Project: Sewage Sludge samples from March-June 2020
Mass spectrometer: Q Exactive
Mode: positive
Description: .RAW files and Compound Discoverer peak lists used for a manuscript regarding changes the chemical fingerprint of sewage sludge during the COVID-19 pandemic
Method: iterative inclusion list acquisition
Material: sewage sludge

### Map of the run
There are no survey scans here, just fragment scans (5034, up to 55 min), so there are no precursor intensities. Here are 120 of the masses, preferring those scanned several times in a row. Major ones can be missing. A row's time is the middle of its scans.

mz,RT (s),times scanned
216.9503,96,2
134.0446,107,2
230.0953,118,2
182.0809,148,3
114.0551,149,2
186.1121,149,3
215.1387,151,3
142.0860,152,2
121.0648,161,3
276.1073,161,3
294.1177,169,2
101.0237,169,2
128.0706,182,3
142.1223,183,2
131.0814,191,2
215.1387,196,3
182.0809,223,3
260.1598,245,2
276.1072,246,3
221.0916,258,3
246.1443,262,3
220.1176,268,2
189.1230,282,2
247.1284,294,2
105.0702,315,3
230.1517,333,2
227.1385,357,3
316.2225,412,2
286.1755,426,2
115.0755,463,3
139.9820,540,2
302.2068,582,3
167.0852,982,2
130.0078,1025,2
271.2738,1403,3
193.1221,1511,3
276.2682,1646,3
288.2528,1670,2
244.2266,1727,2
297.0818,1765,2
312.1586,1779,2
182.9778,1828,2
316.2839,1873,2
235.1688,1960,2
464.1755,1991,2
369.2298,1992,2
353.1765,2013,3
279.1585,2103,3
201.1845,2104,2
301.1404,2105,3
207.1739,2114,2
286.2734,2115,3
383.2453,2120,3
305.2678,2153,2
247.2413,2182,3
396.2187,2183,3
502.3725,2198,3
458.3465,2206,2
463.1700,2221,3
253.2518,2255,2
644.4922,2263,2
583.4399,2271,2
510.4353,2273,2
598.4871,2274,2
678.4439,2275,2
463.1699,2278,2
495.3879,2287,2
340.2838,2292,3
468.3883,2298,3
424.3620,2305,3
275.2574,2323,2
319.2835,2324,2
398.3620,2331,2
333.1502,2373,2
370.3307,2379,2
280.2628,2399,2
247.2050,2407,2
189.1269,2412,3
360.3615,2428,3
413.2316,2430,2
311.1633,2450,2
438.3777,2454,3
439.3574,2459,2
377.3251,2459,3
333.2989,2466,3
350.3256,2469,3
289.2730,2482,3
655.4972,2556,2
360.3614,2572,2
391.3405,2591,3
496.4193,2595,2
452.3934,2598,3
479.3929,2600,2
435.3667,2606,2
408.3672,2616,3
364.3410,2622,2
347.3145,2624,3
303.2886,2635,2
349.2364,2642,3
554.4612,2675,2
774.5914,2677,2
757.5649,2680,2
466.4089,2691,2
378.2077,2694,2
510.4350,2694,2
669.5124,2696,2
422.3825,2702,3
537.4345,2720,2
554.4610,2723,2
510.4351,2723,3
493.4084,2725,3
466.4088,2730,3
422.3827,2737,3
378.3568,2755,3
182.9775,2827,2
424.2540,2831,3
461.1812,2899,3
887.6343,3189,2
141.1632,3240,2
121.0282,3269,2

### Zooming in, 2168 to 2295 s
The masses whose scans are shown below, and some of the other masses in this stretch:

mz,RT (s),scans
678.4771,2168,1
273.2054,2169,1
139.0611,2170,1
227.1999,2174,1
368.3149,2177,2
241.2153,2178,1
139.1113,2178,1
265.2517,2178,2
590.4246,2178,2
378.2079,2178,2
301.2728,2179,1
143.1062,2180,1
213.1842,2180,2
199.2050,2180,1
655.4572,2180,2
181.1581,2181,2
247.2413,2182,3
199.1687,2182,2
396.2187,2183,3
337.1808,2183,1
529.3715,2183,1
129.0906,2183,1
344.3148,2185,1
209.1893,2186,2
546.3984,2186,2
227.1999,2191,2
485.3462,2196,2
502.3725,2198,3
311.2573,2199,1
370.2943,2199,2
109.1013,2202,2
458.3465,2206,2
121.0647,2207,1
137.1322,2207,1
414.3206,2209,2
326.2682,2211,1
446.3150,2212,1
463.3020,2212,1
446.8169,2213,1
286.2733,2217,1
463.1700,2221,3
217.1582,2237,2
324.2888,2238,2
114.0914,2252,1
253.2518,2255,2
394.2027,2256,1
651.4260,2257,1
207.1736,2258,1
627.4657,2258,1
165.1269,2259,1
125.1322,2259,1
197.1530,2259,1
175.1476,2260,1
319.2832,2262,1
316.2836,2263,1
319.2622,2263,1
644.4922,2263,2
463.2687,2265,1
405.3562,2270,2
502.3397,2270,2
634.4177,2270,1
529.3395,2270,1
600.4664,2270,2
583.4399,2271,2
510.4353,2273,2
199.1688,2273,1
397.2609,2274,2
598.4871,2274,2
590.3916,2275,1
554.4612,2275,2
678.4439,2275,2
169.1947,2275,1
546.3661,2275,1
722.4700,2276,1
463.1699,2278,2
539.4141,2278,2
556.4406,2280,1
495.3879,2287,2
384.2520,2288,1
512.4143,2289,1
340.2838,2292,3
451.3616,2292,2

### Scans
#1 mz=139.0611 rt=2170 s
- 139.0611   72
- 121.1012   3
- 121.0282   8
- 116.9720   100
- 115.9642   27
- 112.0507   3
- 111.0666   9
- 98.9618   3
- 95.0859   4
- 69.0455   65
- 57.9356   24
Low-mass fragments fit 111.0666 C4H7N4+.

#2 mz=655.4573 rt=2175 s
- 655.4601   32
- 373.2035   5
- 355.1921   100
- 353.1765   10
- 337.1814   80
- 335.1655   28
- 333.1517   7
Ranked ion formulas (unconfirmed): C41H59N4O3+ 0.21.

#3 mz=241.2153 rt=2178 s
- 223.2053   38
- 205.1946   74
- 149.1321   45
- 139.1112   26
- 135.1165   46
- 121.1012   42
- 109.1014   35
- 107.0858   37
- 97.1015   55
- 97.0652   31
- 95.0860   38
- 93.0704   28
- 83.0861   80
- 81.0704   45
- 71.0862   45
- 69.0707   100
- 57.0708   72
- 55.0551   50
Composition C15H29O2+; not identified further. (p = 1.00).
Peak formulas, by exact mass:
55.0551 C4H7+
57.0708 C4H9+
69.0707 C5H9+
71.0862 C5H11+
81.0704 C6H9+
83.0861 C6H11+
93.0704 C7H9+
95.0860 C7H11+
97.0652 C6H9O+
97.1015 C7H13+
107.0858 C8H11+
109.1014 C8H13+
121.1012 C9H13+
139.1112 C9H15O+
205.1946 C15H25+ loss of 2 H2O
223.2053 C15H27O+ loss of H2O

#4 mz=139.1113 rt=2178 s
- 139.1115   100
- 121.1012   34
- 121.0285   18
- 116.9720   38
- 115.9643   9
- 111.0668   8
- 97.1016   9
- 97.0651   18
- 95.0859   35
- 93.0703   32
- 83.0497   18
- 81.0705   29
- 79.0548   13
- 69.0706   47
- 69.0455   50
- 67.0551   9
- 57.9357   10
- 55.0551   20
Composition C9H15O+; not identified further. (p = 1.00).
Peak formulas, by exact mass:
55.0551 C4H7+ loss of C5H8O
67.0551 C5H7+ loss of C4H8O
69.0706 C5H9+ loss of C4H6O
79.0548 C6H7+ loss of C3H8O
81.0705 C6H9+ loss of C3H6O
83.0497 C5H7O+ loss of C4H8
93.0703 C7H9+ loss of C2H6O
95.0859 C7H11+ loss of C2H4O
97.0651 C6H9O+ loss of C3H6
97.1016 C7H13+ loss of C2H2O
121.1012 C9H13+ loss of H2O
139.1115 C9H15O+ (precursor)

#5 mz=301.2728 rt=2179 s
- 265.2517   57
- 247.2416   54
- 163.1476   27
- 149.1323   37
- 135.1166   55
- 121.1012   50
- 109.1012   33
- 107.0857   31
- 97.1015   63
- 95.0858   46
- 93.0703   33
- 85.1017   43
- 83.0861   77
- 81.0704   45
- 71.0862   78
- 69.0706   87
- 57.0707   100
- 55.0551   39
Ion C18H37O3+, likely [M+H]+ of C18H36O3; structure open. (p = 0.99).
Candidates for C18H36O3 [M+H]+, with the chance of each:
18-hydroxyoctadecanoic acid, O=C(O)CCCCCCCCCCCCCCCCCO, p=0.14
10(S)-Hydroxyoctadecanoic acid, CCCCCCCCC(O)CCCCCCCCC(=O)O, p=0.07
something else, p=0.79
Peak formulas, by exact mass:
55.0551 C4H7+
57.0707 C4H9+
69.0706 C5H9+
71.0862 C5H11+
81.0704 C6H9+
83.0861 C6H11+
85.1017 C6H13+
93.0703 C7H9+
95.0858 C7H11+
97.1015 C7H13+
107.0857 C8H11+
109.1012 C8H13+
121.1012 C9H13+
135.1166 C10H15+
149.1323 C11H17+
163.1476 C12H19+
247.2416 C18H31+ loss of 3 H2O

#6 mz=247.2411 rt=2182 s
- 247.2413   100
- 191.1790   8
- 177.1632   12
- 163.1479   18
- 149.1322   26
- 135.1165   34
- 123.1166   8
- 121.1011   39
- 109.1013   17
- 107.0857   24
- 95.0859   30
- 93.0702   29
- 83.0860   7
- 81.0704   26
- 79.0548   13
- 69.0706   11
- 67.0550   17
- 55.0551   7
Composition C18H31+; not identified further. (p = 1.00).
Peak formulas, by exact mass:
55.0551 C4H7+
67.0550 C5H7+
69.0706 C5H9+
79.0548 C6H7+
81.0704 C6H9+
83.0860 C6H11+
93.0702 C7H9+
95.0859 C7H11+
107.0857 C8H11+
109.1013 C8H13+
121.1011 C9H13+
123.1166 C9H15+
135.1165 C10H15+
149.1322 C11H17+ loss of C7H14
163.1479 C12H19+ loss of C6H12
177.1632 C13H21+ loss of C5H10
191.1790 C14H23+ loss of C4H8
247.2413 C18H31+ (precursor)

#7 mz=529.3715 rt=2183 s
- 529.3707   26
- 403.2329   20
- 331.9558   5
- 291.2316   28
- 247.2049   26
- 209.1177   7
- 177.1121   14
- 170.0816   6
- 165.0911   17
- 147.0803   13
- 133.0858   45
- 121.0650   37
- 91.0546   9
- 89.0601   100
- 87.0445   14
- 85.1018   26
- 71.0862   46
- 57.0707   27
Ion C29H53O8+, likely [M+H]+ of C29H52O8; structure open. (p = 0.97). Class: Phenol ethers.
Candidates for C29H52O8 [M+H]+, with the chance of each:
CCCCCCCCCc1ccc(OCCOCCOCCOCCOCCOCCOCCO)cc1, p=0.43
CCCCCCC(C)(C)c1ccc(OCCOCCOCCOCCOCCOCCOCCO)cc1, p=0.05
CCCCCCCCCc1ccccc1OCCOCCOCCOCCOCCOCCOCCO, p=0.03
something else, p=0.49
Peak formulas, by exact mass:
57.0707 C4H9+
71.0862 C5H11+
85.1018 C6H13+
87.0445 C4H7O2+
91.0546 C7H7+
121.0650 C8H9O+
147.0803 C10H11O+
165.0911 C10H13O2+
209.1177 C12H17O3+
291.2316 C19H31O2+
403.2329 C20H35O8+
529.3707 C29H53O8+ (precursor)

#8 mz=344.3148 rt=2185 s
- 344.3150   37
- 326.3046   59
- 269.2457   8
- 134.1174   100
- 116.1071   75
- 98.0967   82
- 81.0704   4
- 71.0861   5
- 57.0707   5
Ion C20H42NO3+, likely [M+H]+ of C20H41NO3; structure open. (p = 1.00). Class: Fatty Acyls.
Candidates for C20H41NO3 [M+H]+, with the chance of each:
N,N-bis(2-hydroxypropyl)tetradecanamide, CCCCCCCCCCCCCC(=O)N(CC(C)O)CC(C)O, p=0.48
something else, p=0.52
Peak formulas, by exact mass:
57.0707 C4H9+
71.0861 C5H11+
98.0967 C6H12N+
116.1071 C6H14NO+
134.1174 C6H16NO2+
344.3150 C20H42NO3+ (precursor)

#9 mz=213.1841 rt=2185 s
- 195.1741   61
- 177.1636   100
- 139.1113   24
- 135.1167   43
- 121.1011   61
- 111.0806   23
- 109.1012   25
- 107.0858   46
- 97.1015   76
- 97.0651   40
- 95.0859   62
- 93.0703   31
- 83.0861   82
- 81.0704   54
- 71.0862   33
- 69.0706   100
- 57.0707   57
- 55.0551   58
Composition C13H25O2+; not identified further. (p = 1.00).
Candidates, with the chance of each:
13-Hydroxytridecanoic acid, O=C(O)CCCCCCCCCCCCO as [M+H-H2O]+, p=0.04
delta-Tridecalactone, CCCCCCCCC1CCCC(=O)O1 as [M+H]+, p=0.04
8-hydroxytridecanoic acid, CCCCCC(O)CCCCCCC(=O)O as [M+H-H2O]+, p=0.03
something else, p=0.89
Peak formulas, by exact mass:
55.0551 C4H7+
57.0707 C4H9+
69.0706 C5H9+
71.0862 C5H11+
81.0704 C6H9+
83.0861 C6H11+
93.0703 C7H9+
95.0859 C7H11+
97.0651 C6H9O+
97.1015 C7H13+
107.0858 C8H11+
109.1012 C8H13+
111.0806 C7H11O+
135.1167 C10H15+
139.1113 C9H15O+ loss of C4H10O
177.1636 C13H21+ loss of 2 H2O
195.1741 C13H23O+ loss of H2O

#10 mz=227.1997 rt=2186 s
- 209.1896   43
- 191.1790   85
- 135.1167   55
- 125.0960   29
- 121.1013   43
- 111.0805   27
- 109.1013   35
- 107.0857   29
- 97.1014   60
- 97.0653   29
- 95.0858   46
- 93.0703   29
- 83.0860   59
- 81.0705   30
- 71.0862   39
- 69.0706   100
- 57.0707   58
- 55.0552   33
Composition C14H27O2+; not identified further. (p = 1.00).
Peak formulas, by exact mass:
55.0552 C4H7+
57.0707 C4H9+
69.0706 C5H9+
71.0862 C5H11+
81.0705 C6H9+
83.0860 C6H11+
93.0703 C7H9+
95.0858 C7H11+
97.0653 C6H9O+
97.1014 C7H13+
107.0857 C8H11+
109.1013 C8H13+
111.0805 C7H11O+
121.1013 C9H13+
125.0960 C8H13O+
191.1790 C14H23+ loss of 2 H2O
209.1896 C14H25O+ loss of H2O

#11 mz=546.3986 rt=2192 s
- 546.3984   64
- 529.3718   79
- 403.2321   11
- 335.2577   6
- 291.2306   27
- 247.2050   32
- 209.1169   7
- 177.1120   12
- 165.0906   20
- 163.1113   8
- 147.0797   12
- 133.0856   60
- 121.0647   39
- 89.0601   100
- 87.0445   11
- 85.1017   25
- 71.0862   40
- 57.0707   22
Appears at about the same time as scan 7, and together they fit one molecule, C29H52O8, as [M+H]+ there and [M+NH4]+ here. Tentatively CCCCCCCCCc1ccc(OCCOCCOCCOCCOCCOCCOCCO)cc1 (C29H52O8, [M+NH4]+). (p = 0.56).
Candidates for C29H52O8 [M+NH4]+, with the chance of each:
CCCCCCCCCc1ccc(OCCOCCOCCOCCOCCOCCOCCO)cc1, p=0.56
CCCCCCC(C)(C)c1ccc(OCCOCCOCCOCCOCCOCCOCCO)cc1, p=0.09
CCC(C)CCC(CC)c1ccc(OCCOCCOCCOCCOCCOCCOCCO)cc1, p=0.04
something else, p=0.31
Peak formulas, by exact mass:
57.0707 C4H9+
71.0862 C5H11+
85.1017 C6H13+
87.0445 C4H7O2+
121.0647 C8H9O+
163.1113 C11H15O+
165.0906 C10H13O2+
209.1169 C12H17O3+
546.3984 C29H56NO8+ (precursor)

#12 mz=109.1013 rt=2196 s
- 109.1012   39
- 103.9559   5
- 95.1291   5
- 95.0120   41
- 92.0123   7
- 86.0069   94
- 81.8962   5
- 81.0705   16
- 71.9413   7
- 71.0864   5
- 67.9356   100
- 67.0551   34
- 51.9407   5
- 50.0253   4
Composition C8H13+; not identified further. May be an in-source fragment. Some main peaks are unassigned, so the spectrum may be mixed.

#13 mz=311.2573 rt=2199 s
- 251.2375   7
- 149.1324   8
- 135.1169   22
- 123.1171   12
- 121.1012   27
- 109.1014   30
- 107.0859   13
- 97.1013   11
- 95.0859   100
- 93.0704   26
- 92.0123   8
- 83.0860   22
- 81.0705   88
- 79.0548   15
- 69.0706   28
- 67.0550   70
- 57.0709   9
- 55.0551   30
Composition C19H35O3+; not identified further. (p = 1.00). Class: Fatty Acyls.
Peak formulas, by exact mass:
55.0551 C4H7+
57.0709 C4H9+
67.0550 C5H7+
69.0706 C5H9+
79.0548 C6H7+
81.0705 C6H9+
83.0860 C6H11+
93.0704 C7H9+
95.0859 C7H11+
97.1013 C7H13+
107.0859 C8H11+
109.1014 C8H13+
121.1012 C9H13+
123.1171 C9H15+
135.1169 C10H15+
149.1324 C11H17+
251.2375 C17H31O+ loss of C2H4O2

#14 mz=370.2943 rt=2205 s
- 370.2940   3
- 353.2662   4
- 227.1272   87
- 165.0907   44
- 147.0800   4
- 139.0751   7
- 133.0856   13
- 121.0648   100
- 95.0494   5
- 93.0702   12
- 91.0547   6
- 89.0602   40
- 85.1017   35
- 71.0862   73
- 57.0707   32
Ion C21H40NO4+, likely [M+NH4]+ of C21H36O4; structure open. (p = 0.96). Class: Phenol ethers.
Candidates for C21H36O4 [M+NH4]+, with the chance of each:
CCCCCCC(C)(C)c1ccc(OCCOCCOCCO)cc1, p=0.29
something else, p=0.71
Peak formulas, by exact mass:
57.0707 C4H9+
71.0862 C5H11+
85.1017 C6H13+
91.0547 C7H7+
93.0702 C7H9+
95.0494 C6H7O+
121.0648 C8H9O+
139.0751 C8H11O2+
147.0800 C10H11O+
165.0907 C10H13O2+
370.2940 C21H40NO4+ (precursor)

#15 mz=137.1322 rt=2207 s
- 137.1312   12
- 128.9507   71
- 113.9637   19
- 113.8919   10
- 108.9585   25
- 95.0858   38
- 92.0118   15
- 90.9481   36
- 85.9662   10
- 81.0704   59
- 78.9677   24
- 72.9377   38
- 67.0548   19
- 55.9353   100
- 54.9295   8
Tentative composition C10H17+.

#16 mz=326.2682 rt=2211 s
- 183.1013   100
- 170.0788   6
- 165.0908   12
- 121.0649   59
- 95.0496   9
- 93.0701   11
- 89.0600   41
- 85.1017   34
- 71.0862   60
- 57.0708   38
Ion C19H36NO3+, likely [M+NH4]+ of C19H32O3; structure open. (p = 0.97).
Candidates for C19H32O3 [M+NH4]+, with the chance of each:
2-[2-[4-(2-methyloctan-2-yl)phenoxy]ethoxy]ethanol, CCCCCCC(C)(C)c1ccc(OCCOCCO)cc1, p=0.13
2-[2-[4-(3,6-dimethylheptan-3-yl)phenoxy]ethoxy]ethanol, CCC(C)(CCC(C)C)c1ccc(OCCOCCO)cc1, p=0.05
2-[2-(4-nonan-2-ylphenoxy)ethoxy]ethanol, CCCCCCCC(C)c1ccc(OCCOCCO)cc1, p=0.04
something else, p=0.78
Peak formulas, by exact mass:
57.0708 C4H9+
71.0862 C5H11+
85.1017 C6H13+
93.0701 C7H9+
95.0496 C6H7O+
121.0649 C8H9O+
165.0908 C10H13O2+
183.1013 C10H15O3+

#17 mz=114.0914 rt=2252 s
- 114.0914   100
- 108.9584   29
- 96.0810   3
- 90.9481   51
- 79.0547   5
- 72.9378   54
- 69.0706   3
Tentative composition C6H12NO+. Some main peaks are unassigned, so the spectrum may be mixed.

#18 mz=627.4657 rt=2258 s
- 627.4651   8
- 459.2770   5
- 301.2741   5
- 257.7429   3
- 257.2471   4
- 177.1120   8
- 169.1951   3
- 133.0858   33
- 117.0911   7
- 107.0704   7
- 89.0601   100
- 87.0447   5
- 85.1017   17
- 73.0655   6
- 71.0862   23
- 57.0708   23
Ion C32H67O11+, likely [M+H]+ of C32H66O11; structure open. (p = 0.97). Class: Organooxygen compounds.
Candidates for C32H66O11 [M+H]+, with the chance of each:
CCCCCCCCCCCCOCCOCCOCCOCCOCCOCCOCCOCCOCCOCCO, p=0.50
CC(C)CC(C)CC(CC(C)C)OCCOCCOCCOCCOCCOCCOCCOCCOCCOCCO, p=0.05
something else, p=0.45
Peak formulas, by exact mass:
57.0708 C4H9+
71.0862 C5H11+
73.0655 C4H9O+
85.1017 C6H13+
87.0447 C4H7O2+
89.0601 C4H9O2+
107.0704 C4H11O3+
117.0911 C6H13O2+
133.0858 C6H13O3+
177.1120 C8H17O4+
257.2471 C16H33O2+
301.2741 C18H37O3+
627.4651 C32H67O11+ (precursor)

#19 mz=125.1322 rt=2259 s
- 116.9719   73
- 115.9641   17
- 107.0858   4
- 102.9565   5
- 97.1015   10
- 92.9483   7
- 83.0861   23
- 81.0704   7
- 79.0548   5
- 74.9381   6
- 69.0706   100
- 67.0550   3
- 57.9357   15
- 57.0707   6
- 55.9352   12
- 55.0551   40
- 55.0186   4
Composition C9H17+; not identified further. (p = 0.92).
Peak formulas, by exact mass:
55.0551 C4H7+ loss of C5H10
57.0707 C4H9+ loss of C5H8
69.0706 C5H9+ loss of C4H8
81.0704 C6H9+ loss of C3H8
83.0861 C6H11+ loss of C3H6
97.1015 C7H13+ loss of C2H4

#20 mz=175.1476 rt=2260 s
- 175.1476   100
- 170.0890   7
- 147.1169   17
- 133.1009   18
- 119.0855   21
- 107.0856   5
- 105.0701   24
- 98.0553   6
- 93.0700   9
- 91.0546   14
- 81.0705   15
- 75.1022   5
Composition C13H19+; not identified further. (p = 1.00).
Peak formulas, by exact mass:
81.0705 C6H9+ loss of C7H10
91.0546 C7H7+ loss of C6H12
93.0700 C7H9+ loss of C6H10
105.0701 C8H9+ loss of C5H10
107.0856 C8H11+ loss of C5H8
119.0855 C9H11+ loss of C4H8
133.1009 C10H13+ loss of C3H6
147.1169 C11H15+ loss of C2H4
175.1476 C13H19+ (precursor)

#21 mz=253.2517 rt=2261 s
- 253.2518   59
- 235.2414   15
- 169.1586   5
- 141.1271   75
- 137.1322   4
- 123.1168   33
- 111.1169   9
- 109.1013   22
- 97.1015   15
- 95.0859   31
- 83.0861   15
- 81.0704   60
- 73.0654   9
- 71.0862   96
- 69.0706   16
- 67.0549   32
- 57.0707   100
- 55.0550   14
Composition C17H33O+; not identified further. (p = 1.00). Class: Fatty Acyls.
Peak formulas, by exact mass:
55.0550 C4H7+
57.0707 C4H9+
67.0549 C5H7+
69.0706 C5H9+
71.0862 C5H11+
73.0654 C4H9O+
81.0704 C6H9+
83.0861 C6H11+
95.0859 C7H11+
97.1015 C7H13+
109.1013 C8H13+
111.1169 C8H15+
123.1168 C9H15+
137.1322 C10H17+
141.1271 C9H17O+
169.1586 C11H21O+ loss of C6H12
253.2518 C17H33O+ (precursor)

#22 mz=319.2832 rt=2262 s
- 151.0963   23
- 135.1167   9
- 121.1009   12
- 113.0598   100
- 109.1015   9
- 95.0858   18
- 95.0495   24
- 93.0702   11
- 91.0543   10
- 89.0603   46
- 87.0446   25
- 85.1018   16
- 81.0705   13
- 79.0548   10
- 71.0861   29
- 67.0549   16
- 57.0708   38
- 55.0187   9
Ion C18H39O4+, likely [M+H]+ of C18H38O4; structure open. (p = 0.94). Class: Organooxygen compounds.
Peak formulas, by exact mass:
55.0187 C3H3O+
57.0708 C4H9+
67.0549 C5H7+
71.0861 C5H11+
79.0548 C6H7+
81.0705 C6H9+
85.1018 C6H13+
87.0446 C4H7O2+
91.0543 C7H7+
93.0702 C7H9+
95.0495 C6H7O+
95.0858 C7H11+
109.1015 C8H13+
113.0598 C6H9O2+
121.1009 C9H13+
135.1167 C10H15+
151.0963 C6H15O4+

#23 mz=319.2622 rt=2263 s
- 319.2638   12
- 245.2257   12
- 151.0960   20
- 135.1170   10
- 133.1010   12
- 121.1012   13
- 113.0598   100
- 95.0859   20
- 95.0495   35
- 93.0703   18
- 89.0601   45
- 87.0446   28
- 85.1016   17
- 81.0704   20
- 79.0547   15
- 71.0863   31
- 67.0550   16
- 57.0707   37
Composition C21H35O2+; not identified further. (p = 0.98).
Peak formulas, by exact mass:
57.0707 C4H9+
67.0550 C5H7+
71.0863 C5H11+
79.0547 C6H7+
81.0704 C6H9+
85.1016 C6H13+
87.0446 C4H7O2+
93.0703 C7H9+
95.0495 C6H7O+
95.0859 C7H11+
113.0598 C6H9O2+
121.1012 C9H13+
133.1010 C10H13+
135.1170 C10H15+
319.2638 C21H35O2+ (precursor)

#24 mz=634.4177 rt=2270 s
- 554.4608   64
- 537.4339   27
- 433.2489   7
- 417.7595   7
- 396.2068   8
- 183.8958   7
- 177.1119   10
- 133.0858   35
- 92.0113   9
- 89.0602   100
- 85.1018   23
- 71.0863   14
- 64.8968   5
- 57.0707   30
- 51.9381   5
Low-mass fragments fit 133.0858 C6H13O3+, 89.0602 C4H9O2+, 85.1018 C6H13+. Commonly read as 133.0858 (polyethylene glycol unit), 89.0602 (polyethylene glycol unit), though other structures fit.

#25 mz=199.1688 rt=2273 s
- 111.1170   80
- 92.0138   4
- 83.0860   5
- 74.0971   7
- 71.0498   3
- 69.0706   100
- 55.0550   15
Composition C12H23O2+; not identified further. (p = 1.00).
Candidates for C12H24O3 [M+H-H2O]+, with the chance of each:
CC(C)C(=O)OCC(C)(C)C(O)C(C)C, p=0.16
something else, p=0.84
Peak formulas, by exact mass:
55.0550 C4H7+
69.0706 C5H9+
83.0860 C6H11+
111.1170 C8H15+ loss of C4H8O2

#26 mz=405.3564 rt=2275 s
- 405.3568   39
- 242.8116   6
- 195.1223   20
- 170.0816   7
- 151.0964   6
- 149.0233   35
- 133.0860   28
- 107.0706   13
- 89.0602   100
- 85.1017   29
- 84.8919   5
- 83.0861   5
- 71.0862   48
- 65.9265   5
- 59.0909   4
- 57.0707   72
[M+H]+ of C23H48O5; a weak lead is 2-[2-[2-(2-pentadecoxyethoxy)ethoxy]ethoxy]ethanol, CCCCCCCCCCCCCCCOCCOCCOCCOCCO or something close to it. (p = 0.62). Class: Organooxygen compounds.
Peak formulas, by exact mass:
57.0707 C4H9+
71.0862 C5H11+
83.0861 C6H11+
85.1017 C6H13+
107.0706 C4H11O3+
151.0964 C6H15O4+
195.1223 C8H19O5+
405.3568 C23H49O5+ (precursor)

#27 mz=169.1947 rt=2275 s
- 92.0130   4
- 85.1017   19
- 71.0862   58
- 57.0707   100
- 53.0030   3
Composition C12H25+; not identified further. (p = 0.99).
Peak formulas, by exact mass:
57.0707 C4H9+
71.0862 C5H11+ loss of C7H14
85.1017 C6H13+ loss of C6H12

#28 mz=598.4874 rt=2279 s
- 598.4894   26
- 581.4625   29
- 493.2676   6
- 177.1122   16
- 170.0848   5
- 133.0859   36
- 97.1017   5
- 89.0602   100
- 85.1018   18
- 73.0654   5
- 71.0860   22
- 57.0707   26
Ion C31H68NO9+, likely [M+NH4]+ of C31H64O9; structure open. (p = 0.97). Class: Organooxygen compounds.
Peak formulas, by exact mass:
57.0707 C4H9+
71.0860 C5H11+
73.0654 C4H9O+
85.1018 C6H13+
97.1017 C7H13+
581.4625 C31H65O9+ loss of NH3
598.4894 C31H68NO9+ (precursor)

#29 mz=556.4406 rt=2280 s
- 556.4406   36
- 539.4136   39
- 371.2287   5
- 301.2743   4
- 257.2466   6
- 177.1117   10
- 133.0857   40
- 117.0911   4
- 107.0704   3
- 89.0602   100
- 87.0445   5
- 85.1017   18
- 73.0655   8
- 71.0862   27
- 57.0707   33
Ion C28H62NO9+, likely [M+NH4]+ of C28H58O9; structure open. (p = 0.96). Class: Organooxygen compounds.
Candidates for C28H58O9 [M+NH4]+, with the chance of each:
Octaethylene glycol monododecyl ether, CCCCCCCCCCCCOCCOCCOCCOCCOCCOCCOCCOCCO, p=0.53
something else, p=0.47
Peak formulas, by exact mass:
57.0707 C4H9+
71.0862 C5H11+
73.0655 C4H9O+
85.1017 C6H13+
87.0445 C4H7O2+
89.0602 C4H9O2+
133.0857 C6H13O3+
177.1117 C8H17O4+
371.2287 C16H35O9+
556.4406 C28H62NO9+ (precursor)

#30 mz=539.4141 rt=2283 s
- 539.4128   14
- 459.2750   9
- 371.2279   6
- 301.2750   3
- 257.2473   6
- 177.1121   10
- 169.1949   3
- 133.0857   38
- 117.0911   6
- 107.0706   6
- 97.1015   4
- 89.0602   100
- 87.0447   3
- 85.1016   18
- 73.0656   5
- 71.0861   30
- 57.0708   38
Comes out with scan 29, and the two masses fit one molecule, C28H58O9, as [M+NH4]+ there and [M+H]+ here. [M+H]+ of C28H58O9; probably Octaethylene glycol monododecyl ether, CCCCCCCCCCCCOCCOCCOCCOCCOCCOCCOCCOCCO or a near isomer. (p = 0.71). Class: Organooxygen compounds.
Peak formulas, by exact mass:
57.0708 C4H9+
71.0861 C5H11+
73.0656 C4H9O+
85.1016 C6H13+
89.0602 C4H9O2+
107.0706 C4H11O3+
117.0911 C6H13O2+
133.0857 C6H13O3+
177.1121 C8H17O4+
257.2473 C16H33O2+
371.2279 C16H35O9+
539.4128 C28H59O9+ (precursor)

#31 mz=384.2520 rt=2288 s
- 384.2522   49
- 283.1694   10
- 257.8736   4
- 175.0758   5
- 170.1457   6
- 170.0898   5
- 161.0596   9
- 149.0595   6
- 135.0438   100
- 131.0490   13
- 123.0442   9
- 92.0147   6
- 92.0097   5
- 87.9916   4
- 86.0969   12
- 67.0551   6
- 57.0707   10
[M+H]+ of C24H33NO3; a weak lead is guineensine, CC(C)CNC(=O)C=CC=CCCCCCCC=Cc1ccc2c(c1)OCO2 or something close to it. (p = 0.66). Class: Benzodioxoles.
Peak formulas, by exact mass:
57.0707 C4H9+
67.0551 C5H7+
86.0969 C5H12N+
123.0442 C7H7O2+
131.0490 C9H7O+
135.0438 C8H7O2+
149.0595 C9H9O2+
161.0596 C10H9O2+
175.0758 C11H11O2+
283.1694 C19H23O2+
384.2522 C24H34NO3+ (precursor)

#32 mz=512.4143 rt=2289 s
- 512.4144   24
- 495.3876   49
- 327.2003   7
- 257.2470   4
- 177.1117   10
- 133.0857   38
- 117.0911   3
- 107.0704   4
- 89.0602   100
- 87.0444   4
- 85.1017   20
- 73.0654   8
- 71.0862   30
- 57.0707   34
[M+NH4]+ of C26H54O8; a weak lead is Dodecylheptaglycol, CCCCCCCCCCCCOCCOCCOCCOCCOCCOCCOCCO or something close to it. (p = 0.63). Class: Organooxygen compounds.
Peak formulas, by exact mass:
57.0707 C4H9+
71.0862 C5H11+
73.0654 C4H9O+
85.1017 C6H13+
89.0602 C4H9O2+
107.0704 C4H11O3+
133.0857 C6H13O3+
177.1117 C8H17O4+
512.4144 C26H58NO8+ (precursor)

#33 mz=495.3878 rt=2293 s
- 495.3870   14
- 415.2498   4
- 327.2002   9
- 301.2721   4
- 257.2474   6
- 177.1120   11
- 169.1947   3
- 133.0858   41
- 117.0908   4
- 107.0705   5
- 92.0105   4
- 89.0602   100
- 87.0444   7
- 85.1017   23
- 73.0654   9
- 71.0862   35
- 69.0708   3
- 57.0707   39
Elutes with scan 32, and together they fit one molecule, C26H54O8, as [M+NH4]+ there and [M+H]+ here. That would make the ion C26H55O8+.
Candidates for C26H54O8 [M+H]+, with the chance of each:
Dodecylheptaglycol, CCCCCCCCCCCCOCCOCCOCCOCCOCCOCCOCCO, p=0.50
something else, p=0.50
Peak formulas, by exact mass:
57.0707 C4H9+
71.0862 C5H11+
73.0654 C4H9O+
85.1017 C6H13+
87.0444 C4H7O2+
89.0602 C4H9O2+
107.0705 C4H11O3+
117.0908 C6H13O2+
133.0858 C6H13O3+
177.1120 C8H17O4+
257.2474 C16H33O2+
495.3870 C26H55O8+ (precursor)

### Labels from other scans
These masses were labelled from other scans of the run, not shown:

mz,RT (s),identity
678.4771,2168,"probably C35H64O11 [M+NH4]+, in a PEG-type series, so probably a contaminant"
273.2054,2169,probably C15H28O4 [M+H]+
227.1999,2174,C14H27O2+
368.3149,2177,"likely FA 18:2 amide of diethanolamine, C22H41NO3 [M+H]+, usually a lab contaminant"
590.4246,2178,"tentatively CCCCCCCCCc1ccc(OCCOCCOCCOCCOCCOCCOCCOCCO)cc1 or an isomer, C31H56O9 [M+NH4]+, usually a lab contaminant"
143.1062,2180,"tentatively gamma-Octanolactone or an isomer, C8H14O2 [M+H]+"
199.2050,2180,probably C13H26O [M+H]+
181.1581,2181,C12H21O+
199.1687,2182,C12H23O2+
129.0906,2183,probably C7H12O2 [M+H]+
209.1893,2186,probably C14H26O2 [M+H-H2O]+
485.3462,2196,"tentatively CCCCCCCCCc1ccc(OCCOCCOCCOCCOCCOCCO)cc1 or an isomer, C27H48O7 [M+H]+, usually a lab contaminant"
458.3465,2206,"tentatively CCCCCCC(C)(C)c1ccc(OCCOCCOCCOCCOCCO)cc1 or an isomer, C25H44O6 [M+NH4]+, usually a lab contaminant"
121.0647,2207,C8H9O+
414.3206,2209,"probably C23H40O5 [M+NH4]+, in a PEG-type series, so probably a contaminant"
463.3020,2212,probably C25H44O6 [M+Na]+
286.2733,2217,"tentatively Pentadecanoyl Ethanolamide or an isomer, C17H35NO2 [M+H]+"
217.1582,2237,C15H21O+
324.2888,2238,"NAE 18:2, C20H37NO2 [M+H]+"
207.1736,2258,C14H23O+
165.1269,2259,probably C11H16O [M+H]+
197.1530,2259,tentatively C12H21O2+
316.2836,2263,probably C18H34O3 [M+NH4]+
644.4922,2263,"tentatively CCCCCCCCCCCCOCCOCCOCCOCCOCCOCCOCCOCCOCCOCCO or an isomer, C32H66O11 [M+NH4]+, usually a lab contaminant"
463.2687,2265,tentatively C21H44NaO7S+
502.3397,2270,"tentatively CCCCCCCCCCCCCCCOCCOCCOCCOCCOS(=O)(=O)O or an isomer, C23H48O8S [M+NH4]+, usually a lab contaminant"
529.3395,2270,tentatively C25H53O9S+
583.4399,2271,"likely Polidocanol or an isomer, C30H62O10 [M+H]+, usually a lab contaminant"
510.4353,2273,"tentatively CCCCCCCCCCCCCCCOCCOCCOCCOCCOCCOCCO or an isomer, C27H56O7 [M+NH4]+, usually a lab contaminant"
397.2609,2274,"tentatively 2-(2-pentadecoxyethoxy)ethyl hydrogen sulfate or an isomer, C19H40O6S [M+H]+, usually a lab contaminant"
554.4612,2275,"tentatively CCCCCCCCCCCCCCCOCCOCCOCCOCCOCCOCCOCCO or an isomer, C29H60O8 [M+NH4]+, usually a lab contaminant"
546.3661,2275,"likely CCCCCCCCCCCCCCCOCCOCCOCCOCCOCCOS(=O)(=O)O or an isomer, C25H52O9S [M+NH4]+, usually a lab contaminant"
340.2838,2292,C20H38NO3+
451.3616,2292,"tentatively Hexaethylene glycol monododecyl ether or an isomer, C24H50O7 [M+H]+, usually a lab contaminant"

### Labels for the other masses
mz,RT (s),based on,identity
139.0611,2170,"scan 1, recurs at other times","unassigned (perhaps background, or a peak's tail)"
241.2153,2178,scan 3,C15H29O2+
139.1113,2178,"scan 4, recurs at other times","C9H15O+ (perhaps background, or a peak's tail)"
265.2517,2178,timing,probably [M+H-2H2O]+ of the molecule that gives 301.2728 (C18H36O3)
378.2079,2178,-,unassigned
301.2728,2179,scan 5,probably C18H36O3 [M+H]+
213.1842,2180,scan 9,C13H25O2+
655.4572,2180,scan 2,unassigned
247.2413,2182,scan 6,C18H31+
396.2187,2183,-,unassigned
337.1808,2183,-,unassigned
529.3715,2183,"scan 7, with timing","probably [M+H]+ of the molecule that gives 546.3984 (tentatively CCCCCCCCCc1ccc(OCCOCCOCCOCCOCCOCCOCCO)cc1), usually a lab contaminant"
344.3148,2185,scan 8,probably C20H41NO3 [M+H]+
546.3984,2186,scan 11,"tentatively CCCCCCCCCc1ccc(OCCOCCOCCOCCOCCOCCOCCO)cc1, C29H52O8 [M+NH4]+, usually a lab contaminant"
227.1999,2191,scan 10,C14H27O2+
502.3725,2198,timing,"probably [M+NH4]+ of the molecule that gives 485.3462 (tentatively CCCCCCCCCc1ccc(OCCOCCOCCOCCOCCOCCO)cc1 or an isomer), usually a lab contaminant"
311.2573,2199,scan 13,C19H35O3+
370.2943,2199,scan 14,"probably C21H36O4 [M+NH4]+, in a PEG-type series, so probably a contaminant"
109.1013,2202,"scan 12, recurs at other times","probably C8H13+ (the spectrum may be mixed) (perhaps background, or a peak's tail)"
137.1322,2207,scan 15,tentatively C10H17+
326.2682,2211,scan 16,"probably C19H32O3 [M+NH4]+, in a PEG-type series, so probably a contaminant"
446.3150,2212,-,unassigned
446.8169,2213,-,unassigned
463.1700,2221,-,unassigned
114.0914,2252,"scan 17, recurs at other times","tentatively C6H12NO+ (the spectrum may be mixed) (perhaps background, or a peak's tail)"
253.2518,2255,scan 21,C17H33O+
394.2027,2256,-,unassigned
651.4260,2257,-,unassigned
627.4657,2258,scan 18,"probably C32H66O11 [M+H]+, in a PEG-type series, so probably a contaminant"
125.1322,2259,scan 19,C9H17+
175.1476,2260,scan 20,C13H19+
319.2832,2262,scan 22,"probably C18H38O4 [M+H]+, in a PEG-type series, so probably a contaminant"
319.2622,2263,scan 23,C21H35O2+
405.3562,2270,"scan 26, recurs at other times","tentatively 2-[2-[2-(2-pentadecoxyethoxy)ethoxy]ethoxy]ethanol or an isomer, C23H48O5 [M+H]+, usually a lab contaminant (perhaps background, or a peak's tail)"
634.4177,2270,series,"likely an ethoxylated polymer, one of a series 44.026 Da apart in neutral mass"
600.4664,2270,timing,"probably [M+NH4]+ of the molecule that gives 583.4399 (likely Polidocanol or an isomer), usually a lab contaminant"
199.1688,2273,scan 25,C12H23O2+
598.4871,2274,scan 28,probably C31H64O9 [M+NH4]+
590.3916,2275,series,"likely an ethoxylated polymer, one of a series 44.026 Da apart in neutral mass"
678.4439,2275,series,"likely an ethoxylated polymer, one of a series 44.026 Da apart in neutral mass"
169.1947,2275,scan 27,C12H25+
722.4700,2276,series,"likely an ethoxylated polymer, one of a series 44.026 Da apart in neutral mass"
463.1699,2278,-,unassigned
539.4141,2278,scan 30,"likely Octaethylene glycol monododecyl ether or an isomer, C28H58O9 [M+H]+, usually a lab contaminant"
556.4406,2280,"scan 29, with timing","probably [M+NH4]+ of the molecule that gives 539.4141 (likely Octaethylene glycol monododecyl ether or an isomer), usually a lab contaminant"
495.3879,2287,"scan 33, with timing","probably [M+H]+ of the molecule that gives 512.4143 (tentatively Dodecylheptaglycol or an isomer), usually a lab contaminant"
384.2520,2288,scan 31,"tentatively guineensine or an isomer, C24H33NO3 [M+H]+"
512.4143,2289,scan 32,"tentatively Dodecylheptaglycol or an isomer, C26H54O8 [M+NH4]+, usually a lab contaminant"

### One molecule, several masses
- At 2179 s, 2 masses probably come from one molecule, C18H36O3: 301.2728 [M+H]+ and 265.2517 [M+H-2H2O]+.
- At 2186 s, 2 masses probably come from one molecule, tentatively CCCCCCCCCc1ccc(OCCOCCOCCOCCOCCOCCOCCO)cc1 (C29H52O8), usually a lab contaminant: 546.3984 [M+NH4]+ and 529.3715 [M+H]+.
- At 2196 s, 2 masses probably come from one molecule, tentatively CCCCCCCCCc1ccc(OCCOCCOCCOCCOCCOCCO)cc1 or an isomer (C27H48O7), usually a lab contaminant: 485.3462 [M+H]+ and 502.3725 [M+NH4]+.
- At 2271 s, 2 masses probably come from one molecule, likely Polidocanol or an isomer (C30H62O10), usually a lab contaminant: 583.4399 [M+H]+ and 600.4664 [M+NH4]+.
- At 2278 s, 2 masses probably come from one molecule, likely Octaethylene glycol monododecyl ether or an isomer (C28H58O9), usually a lab contaminant: 539.4141 [M+H]+ and 556.4406 [M+NH4]+.
- At 2289 s, 2 masses probably come from one molecule, tentatively Dodecylheptaglycol or an isomer (C26H54O8), usually a lab contaminant: 512.4143 [M+NH4]+ and 495.3879 [M+H]+.